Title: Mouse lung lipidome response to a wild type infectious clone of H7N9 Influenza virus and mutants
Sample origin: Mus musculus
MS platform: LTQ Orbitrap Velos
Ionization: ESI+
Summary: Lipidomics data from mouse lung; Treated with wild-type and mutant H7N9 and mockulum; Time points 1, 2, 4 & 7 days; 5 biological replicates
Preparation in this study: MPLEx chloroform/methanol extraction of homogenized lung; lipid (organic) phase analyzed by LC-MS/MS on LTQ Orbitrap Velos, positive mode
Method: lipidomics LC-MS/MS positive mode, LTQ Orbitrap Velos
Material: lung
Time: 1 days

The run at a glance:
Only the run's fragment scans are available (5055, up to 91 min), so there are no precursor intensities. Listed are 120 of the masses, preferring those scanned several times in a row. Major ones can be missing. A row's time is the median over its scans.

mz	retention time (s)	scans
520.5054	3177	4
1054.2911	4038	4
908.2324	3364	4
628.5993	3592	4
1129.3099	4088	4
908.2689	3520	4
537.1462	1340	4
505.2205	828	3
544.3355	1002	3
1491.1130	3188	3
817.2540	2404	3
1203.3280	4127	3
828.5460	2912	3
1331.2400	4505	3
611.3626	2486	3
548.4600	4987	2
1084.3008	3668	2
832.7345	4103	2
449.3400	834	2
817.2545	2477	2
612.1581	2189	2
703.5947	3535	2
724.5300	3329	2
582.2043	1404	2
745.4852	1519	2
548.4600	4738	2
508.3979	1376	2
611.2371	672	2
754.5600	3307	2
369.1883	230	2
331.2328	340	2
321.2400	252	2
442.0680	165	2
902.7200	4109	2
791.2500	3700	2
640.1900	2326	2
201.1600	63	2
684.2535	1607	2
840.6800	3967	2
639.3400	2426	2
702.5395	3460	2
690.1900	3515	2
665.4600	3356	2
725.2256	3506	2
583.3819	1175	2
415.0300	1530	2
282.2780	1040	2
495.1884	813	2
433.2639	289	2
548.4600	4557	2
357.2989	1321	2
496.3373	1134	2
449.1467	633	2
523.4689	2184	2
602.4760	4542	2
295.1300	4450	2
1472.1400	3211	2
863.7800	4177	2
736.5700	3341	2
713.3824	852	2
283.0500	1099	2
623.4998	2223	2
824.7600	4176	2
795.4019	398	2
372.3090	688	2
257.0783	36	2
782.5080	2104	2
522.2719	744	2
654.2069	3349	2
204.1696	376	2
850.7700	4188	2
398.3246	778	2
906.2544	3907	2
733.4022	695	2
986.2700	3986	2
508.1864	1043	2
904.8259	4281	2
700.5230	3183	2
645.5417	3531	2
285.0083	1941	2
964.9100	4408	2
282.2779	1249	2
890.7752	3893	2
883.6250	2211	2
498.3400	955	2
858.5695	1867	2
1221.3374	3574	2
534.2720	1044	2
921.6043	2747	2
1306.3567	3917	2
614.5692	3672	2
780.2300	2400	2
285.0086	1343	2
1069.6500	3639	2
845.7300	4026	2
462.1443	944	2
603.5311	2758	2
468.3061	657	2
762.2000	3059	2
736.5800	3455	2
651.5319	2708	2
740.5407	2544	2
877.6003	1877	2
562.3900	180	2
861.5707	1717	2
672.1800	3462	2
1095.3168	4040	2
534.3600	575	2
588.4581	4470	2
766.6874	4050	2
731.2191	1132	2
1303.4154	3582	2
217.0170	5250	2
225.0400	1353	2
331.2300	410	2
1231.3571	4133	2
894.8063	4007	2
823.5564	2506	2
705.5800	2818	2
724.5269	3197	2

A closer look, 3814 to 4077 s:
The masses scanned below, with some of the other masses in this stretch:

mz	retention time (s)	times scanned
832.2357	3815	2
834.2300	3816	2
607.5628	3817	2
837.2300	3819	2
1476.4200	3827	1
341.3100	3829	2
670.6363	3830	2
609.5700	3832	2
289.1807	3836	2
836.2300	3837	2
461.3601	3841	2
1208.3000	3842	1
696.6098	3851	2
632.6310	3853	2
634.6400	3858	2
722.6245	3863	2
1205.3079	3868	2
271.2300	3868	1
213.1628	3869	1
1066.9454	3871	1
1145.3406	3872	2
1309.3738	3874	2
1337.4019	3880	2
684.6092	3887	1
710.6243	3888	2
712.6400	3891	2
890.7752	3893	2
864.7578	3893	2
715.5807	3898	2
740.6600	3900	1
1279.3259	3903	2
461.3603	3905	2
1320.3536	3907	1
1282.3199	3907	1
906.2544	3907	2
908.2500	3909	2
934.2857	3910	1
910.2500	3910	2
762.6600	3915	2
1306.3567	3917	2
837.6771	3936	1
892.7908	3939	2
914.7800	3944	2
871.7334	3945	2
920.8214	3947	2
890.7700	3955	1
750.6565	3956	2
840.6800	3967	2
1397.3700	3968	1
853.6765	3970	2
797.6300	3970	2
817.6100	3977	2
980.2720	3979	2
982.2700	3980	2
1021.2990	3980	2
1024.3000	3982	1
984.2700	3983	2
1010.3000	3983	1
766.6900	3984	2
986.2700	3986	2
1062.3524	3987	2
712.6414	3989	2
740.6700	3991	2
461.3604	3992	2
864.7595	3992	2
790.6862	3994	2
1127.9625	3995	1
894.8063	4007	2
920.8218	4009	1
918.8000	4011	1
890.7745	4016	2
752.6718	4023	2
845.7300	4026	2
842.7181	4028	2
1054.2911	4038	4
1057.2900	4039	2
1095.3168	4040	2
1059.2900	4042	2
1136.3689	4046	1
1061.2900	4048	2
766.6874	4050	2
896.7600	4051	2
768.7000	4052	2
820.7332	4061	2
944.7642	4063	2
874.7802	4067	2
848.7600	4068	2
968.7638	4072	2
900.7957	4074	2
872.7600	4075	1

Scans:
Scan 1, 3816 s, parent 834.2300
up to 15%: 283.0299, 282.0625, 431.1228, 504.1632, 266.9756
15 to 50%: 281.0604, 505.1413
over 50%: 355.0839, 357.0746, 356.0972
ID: Reads as siloxane background ion. This scan alone may not settle the call. Confidence 0.93.

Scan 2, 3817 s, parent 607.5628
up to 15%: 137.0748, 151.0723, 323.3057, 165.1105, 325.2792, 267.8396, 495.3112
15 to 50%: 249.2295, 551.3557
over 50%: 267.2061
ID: The ion is C39H75O4+. This scan alone may not settle the call.

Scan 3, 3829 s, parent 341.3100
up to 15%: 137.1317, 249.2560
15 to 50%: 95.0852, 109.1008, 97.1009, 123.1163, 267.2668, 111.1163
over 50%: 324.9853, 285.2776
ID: Low-mass fragments fit 123.1163 C9H15+, 111.1163 C8H15+, 109.1008 C8H13+, 97.1009 C7H13+, 95.0852 C7H11+.

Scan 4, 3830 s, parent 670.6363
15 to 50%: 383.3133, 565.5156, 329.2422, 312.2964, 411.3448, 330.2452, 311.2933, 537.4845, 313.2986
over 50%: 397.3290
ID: Not annotated.

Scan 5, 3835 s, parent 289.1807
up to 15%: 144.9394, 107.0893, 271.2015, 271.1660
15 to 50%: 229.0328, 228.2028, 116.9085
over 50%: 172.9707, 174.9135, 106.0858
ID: No annotation.

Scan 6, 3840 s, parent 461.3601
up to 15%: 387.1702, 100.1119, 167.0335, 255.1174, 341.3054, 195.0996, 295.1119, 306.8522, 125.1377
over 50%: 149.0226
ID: Ion C29H49O4+, likely [M+H]+ of C29H48O4; structure open. Confidence 0.90. Class: Benzene and substituted derivatives.
Structure candidates for C29H48O4 [M+H]+, most likely first:
1-O-decyl 2-O-undecyl benzene-1,2-dicarboxylate, CCCCCCCCCCCOC(=O)c1ccccc1C(=O)OCCCCCCCCCC 16%
2-henicosoxycarbonylbenzoic acid, CCCCCCCCCCCCCCCCCCCCCOC(=O)c1ccccc1C(=O)O 10%
2-O-heptan-2-yl 1-O-tetradecyl benzene-1,2-dicarboxylate, CCCCCCCCCCCCCCOC(=O)c1ccccc1C(=O)OC(C)CCCCC 3%
something else 71%

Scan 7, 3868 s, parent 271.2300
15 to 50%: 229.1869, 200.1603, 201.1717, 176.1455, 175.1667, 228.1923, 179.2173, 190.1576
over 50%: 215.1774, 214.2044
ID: No confident match or formula.

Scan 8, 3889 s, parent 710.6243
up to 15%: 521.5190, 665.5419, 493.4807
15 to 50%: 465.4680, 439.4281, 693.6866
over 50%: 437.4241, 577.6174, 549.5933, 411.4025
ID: The ion is C43H84NO6+. This scan alone may not settle the call.

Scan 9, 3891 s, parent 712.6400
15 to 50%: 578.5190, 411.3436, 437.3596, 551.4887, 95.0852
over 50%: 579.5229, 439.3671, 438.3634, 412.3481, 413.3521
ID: Tentative composition C43H86NO6+.

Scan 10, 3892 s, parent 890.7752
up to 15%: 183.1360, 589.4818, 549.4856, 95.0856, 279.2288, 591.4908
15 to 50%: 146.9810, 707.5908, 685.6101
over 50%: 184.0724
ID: Low-mass fragments fit 95.0856 C7H11+.

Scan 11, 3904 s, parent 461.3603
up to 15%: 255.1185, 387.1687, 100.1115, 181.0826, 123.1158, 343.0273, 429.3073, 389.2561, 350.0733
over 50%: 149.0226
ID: Ion C29H49O4+, likely [M+H]+ of C29H48O4; structure open. Confidence 0.90. Class: Benzene and substituted derivatives.
Structure candidates for C29H48O4 [M+H]+, most likely first:
1-O-decyl 2-O-undecyl benzene-1,2-dicarboxylate, CCCCCCCCCCCOC(=O)c1ccccc1C(=O)OCCCCCCCCCC 16%
2-henicosoxycarbonylbenzoic acid, CCCCCCCCCCCCCCCCCCCCCOC(=O)c1ccccc1C(=O)O 10%
2-O-heptan-2-yl 1-O-tetradecyl benzene-1,2-dicarboxylate, CCCCCCCCCCCCCCOC(=O)c1ccccc1C(=O)OC(C)CCCCC 3%
something else 71%

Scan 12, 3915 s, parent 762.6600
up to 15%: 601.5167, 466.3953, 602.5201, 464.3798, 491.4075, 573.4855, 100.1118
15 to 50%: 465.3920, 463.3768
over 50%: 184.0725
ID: Level 3: TG 44:3 | C47H84O6 | [M+NH4]+.

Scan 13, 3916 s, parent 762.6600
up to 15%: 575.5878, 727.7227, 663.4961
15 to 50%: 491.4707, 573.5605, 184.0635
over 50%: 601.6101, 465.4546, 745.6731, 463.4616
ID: The ion is C47H88NO6+. This scan alone may not settle the call.

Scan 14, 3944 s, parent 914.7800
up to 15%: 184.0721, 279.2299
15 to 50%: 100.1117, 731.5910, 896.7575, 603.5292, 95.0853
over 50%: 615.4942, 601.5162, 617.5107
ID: Low-mass fragments fit 100.1117 C6H14N+, 95.0853 C7H11+.

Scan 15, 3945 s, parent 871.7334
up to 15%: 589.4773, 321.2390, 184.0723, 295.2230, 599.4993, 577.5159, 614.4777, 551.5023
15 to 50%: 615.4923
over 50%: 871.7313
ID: Tentative composition C53H100NaO7+.

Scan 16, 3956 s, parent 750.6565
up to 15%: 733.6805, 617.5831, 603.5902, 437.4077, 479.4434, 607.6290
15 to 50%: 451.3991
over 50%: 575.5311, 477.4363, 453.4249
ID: The ion is C46H88NO6+. This scan alone may not settle the call.

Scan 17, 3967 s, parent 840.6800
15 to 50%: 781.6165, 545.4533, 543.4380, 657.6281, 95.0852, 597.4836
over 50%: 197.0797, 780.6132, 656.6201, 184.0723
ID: Probably PE 44:1, C49H96NO8P, as [M+H-H2O]+. This scan alone may not settle the call. Confidence 0.71.

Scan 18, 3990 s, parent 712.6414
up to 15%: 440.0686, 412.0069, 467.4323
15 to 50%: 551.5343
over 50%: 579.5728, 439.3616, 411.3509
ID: The ion is C43H86NO6+. Confidence 0.99. Class: Glycerolipids.

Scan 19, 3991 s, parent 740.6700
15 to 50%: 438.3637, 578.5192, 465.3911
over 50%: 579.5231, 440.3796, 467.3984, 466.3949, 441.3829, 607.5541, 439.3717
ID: Unknown.

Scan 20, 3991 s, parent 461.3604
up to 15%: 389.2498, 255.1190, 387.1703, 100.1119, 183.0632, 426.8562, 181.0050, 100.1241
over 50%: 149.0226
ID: Ion C29H49O4+, likely [M+H]+ of C29H48O4; structure open. Confidence 0.86. Class: Benzene and substituted derivatives. This scan alone may not settle the call.
Structure candidates for C29H48O4 [M+H]+, most likely first:
1-O-decyl 2-O-undecyl benzene-1,2-dicarboxylate, CCCCCCCCCCCOC(=O)c1ccccc1C(=O)OCCCCCCCCCC 13%
2-henicosoxycarbonylbenzoic acid, CCCCCCCCCCCCCCCCCCCCCOC(=O)c1ccccc1C(=O)O 8%
something else 79%

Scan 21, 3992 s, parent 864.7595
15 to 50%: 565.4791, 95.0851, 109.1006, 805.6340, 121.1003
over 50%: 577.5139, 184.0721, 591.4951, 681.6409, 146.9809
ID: Low-mass fragments fit 121.1003 C9H13+, 109.1006 C8H13+, 95.0851 C7H11+.

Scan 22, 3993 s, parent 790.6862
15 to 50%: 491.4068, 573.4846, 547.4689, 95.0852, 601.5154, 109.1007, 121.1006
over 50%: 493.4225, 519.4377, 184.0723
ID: Level 3: TG 46:3 | C49H88O6 | [M+NH4]+.

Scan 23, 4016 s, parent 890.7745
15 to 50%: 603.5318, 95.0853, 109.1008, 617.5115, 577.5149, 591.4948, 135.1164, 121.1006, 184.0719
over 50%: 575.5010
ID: Tentative composition C55H104NO7+.

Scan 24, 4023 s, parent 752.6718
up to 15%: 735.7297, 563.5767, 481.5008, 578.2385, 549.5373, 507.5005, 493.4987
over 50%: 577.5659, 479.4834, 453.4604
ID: The ion is C46H90NO6+. This scan alone may not settle the call.

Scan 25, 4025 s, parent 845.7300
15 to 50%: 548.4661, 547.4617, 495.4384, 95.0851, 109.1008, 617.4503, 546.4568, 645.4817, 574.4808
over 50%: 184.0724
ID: Low-mass fragments fit 109.1008 C8H13+, 95.0851 C7H11+.

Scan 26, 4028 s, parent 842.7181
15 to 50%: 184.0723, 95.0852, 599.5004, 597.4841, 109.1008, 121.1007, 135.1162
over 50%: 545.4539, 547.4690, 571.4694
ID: triacylglycerol; TG 50:5; C53H92O6; [M+NH4]+. Sum composition; the individual chains are not resolved.

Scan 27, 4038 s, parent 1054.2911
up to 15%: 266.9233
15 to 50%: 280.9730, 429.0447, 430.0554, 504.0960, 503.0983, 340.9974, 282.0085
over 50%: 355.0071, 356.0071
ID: Reads as siloxane background ion. This scan alone may not settle the call. Confidence 0.93.

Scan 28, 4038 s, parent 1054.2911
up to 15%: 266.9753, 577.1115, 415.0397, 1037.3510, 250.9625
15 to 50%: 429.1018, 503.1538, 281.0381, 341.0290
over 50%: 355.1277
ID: Reads as siloxane background ion. This scan alone may not settle the call. Confidence 0.93.

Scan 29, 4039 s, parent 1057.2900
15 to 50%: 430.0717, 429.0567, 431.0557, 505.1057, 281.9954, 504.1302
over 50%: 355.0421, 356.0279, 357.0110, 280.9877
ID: Reads as siloxane background ion. This scan alone may not settle the call. Confidence 0.93.

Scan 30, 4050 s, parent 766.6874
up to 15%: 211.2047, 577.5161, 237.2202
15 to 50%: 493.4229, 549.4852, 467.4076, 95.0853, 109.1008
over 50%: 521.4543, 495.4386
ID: Lipid: TG 44:1 (C47H88O6, [M+NH4]+).

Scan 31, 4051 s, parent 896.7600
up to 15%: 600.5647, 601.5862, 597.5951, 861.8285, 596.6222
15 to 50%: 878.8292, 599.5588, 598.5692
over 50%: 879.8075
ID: Tentative composition C57H102NO6+. This scan alone may not settle the call. Some main peaks are unassigned, so the spectrum may be mixed.

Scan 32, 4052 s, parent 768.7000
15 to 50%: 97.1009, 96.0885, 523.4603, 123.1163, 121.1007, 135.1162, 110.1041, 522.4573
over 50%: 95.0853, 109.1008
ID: Level 4: C47H94NO6+.

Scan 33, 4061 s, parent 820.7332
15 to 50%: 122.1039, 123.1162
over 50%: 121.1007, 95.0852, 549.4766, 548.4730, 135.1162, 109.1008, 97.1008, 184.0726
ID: Low-mass fragments fit 135.1162 C10H15+, 121.1007 C9H13+, 109.1008 C8H13+, 97.1008 C7H13+, 95.0852 C7H11+.

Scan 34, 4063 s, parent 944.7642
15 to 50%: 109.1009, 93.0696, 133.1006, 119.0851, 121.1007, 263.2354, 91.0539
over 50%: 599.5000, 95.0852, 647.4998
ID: triacylglycerol; TG 58:10; C61H98O6; [M+NH4]+.

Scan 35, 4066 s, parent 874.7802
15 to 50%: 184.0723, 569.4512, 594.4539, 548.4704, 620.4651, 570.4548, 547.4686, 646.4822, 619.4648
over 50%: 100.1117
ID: Low-mass fragments fit 100.1117 C6H14N+.

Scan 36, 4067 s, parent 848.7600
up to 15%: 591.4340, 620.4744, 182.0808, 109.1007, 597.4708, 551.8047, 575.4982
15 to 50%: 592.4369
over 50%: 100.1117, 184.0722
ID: Low-mass fragments fit 109.1007 C8H13+, 100.1117 C6H14N+.

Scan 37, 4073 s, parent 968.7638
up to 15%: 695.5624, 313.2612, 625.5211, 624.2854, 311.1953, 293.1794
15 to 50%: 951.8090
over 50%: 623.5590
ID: Tentative composition C63H102NO6+. Confidence 0.64.

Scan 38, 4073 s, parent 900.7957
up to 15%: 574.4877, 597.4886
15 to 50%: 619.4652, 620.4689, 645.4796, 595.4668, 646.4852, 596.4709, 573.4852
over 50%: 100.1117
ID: Tentative composition C57H106NO6+.

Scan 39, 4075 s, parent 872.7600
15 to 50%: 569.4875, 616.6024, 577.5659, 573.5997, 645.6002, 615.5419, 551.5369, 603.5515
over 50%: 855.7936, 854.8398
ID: Tentative composition C55H102NO6+. This scan alone may not settle the call.

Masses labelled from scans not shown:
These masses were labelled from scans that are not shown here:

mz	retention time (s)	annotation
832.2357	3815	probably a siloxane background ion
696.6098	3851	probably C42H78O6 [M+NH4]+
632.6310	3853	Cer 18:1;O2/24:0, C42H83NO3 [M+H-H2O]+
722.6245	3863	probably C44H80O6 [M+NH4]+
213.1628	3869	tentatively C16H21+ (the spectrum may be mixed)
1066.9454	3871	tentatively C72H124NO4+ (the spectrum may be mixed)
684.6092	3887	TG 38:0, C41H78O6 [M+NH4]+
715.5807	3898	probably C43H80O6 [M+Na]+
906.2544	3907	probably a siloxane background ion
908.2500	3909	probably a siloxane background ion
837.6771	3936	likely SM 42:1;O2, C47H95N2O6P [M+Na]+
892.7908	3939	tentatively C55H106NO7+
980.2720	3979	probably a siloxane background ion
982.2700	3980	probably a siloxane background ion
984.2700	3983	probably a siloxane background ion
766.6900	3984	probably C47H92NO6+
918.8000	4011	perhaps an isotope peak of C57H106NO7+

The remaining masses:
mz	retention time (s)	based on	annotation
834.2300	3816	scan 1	probably a siloxane background ion
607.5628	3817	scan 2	probably C39H75O4+
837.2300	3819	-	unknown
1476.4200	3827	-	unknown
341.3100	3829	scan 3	unknown
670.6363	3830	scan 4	unknown
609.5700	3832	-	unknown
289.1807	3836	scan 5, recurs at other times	unknown (perhaps background, or a peak's tail)
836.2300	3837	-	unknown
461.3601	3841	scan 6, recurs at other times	probably C29H48O4 [M+H]+ (perhaps background, or a peak's tail)
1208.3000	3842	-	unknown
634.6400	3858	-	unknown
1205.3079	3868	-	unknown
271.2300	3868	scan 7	unknown
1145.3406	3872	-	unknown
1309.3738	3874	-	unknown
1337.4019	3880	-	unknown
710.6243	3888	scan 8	probably C43H84NO6+
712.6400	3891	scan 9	tentatively C43H86NO6+
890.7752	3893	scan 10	unknown
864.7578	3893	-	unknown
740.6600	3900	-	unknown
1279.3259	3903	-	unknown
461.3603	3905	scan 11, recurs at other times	probably C29H48O4 [M+H]+ (perhaps background, or a peak's tail)
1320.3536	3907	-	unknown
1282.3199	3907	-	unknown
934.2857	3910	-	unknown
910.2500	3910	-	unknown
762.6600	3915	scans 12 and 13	TG 44:3, C47H84O6 [M+NH4]+
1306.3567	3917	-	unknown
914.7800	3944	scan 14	unknown
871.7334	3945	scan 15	tentatively C53H100NaO7+
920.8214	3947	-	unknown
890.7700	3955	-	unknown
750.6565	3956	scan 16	probably C46H88NO6+
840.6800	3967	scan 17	likely PE 44:1, C49H96NO8P [M+H-H2O]+
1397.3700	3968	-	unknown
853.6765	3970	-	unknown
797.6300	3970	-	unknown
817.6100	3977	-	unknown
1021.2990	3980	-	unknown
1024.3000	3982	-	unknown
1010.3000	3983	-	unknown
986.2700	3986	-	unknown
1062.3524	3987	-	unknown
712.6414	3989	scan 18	C43H86NO6+
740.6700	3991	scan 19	unknown
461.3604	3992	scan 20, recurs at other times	probably C29H48O4 [M+H]+ (perhaps background, or a peak's tail)
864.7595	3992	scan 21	unknown
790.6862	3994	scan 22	TG 46:3, C49H88O6 [M+NH4]+
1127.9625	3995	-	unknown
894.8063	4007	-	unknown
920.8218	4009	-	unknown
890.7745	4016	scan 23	tentatively C55H104NO7+
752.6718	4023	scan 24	probably C46H90NO6+
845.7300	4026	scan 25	unknown
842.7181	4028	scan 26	TG 50:5, C53H92O6 [M+NH4]+
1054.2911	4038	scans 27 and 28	probably a siloxane background ion
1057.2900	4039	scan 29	probably a siloxane background ion
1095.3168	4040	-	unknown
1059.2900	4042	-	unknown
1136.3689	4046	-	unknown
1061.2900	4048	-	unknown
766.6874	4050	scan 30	TG 44:1, C47H88O6 [M+NH4]+
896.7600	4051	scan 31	tentatively C57H102NO6+ (the spectrum may be mixed)
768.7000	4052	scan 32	C47H94NO6+
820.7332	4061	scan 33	unknown
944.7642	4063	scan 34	TG 58:10, C61H98O6 [M+NH4]+
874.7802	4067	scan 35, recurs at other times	unknown (perhaps background, or a peak's tail)
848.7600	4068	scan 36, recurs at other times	unknown (perhaps background, or a peak's tail)
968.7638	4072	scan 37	tentatively C63H102NO6+
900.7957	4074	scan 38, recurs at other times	tentatively C57H106NO6+ (perhaps background, or a peak's tail)
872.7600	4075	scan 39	tentatively C55H102NO6+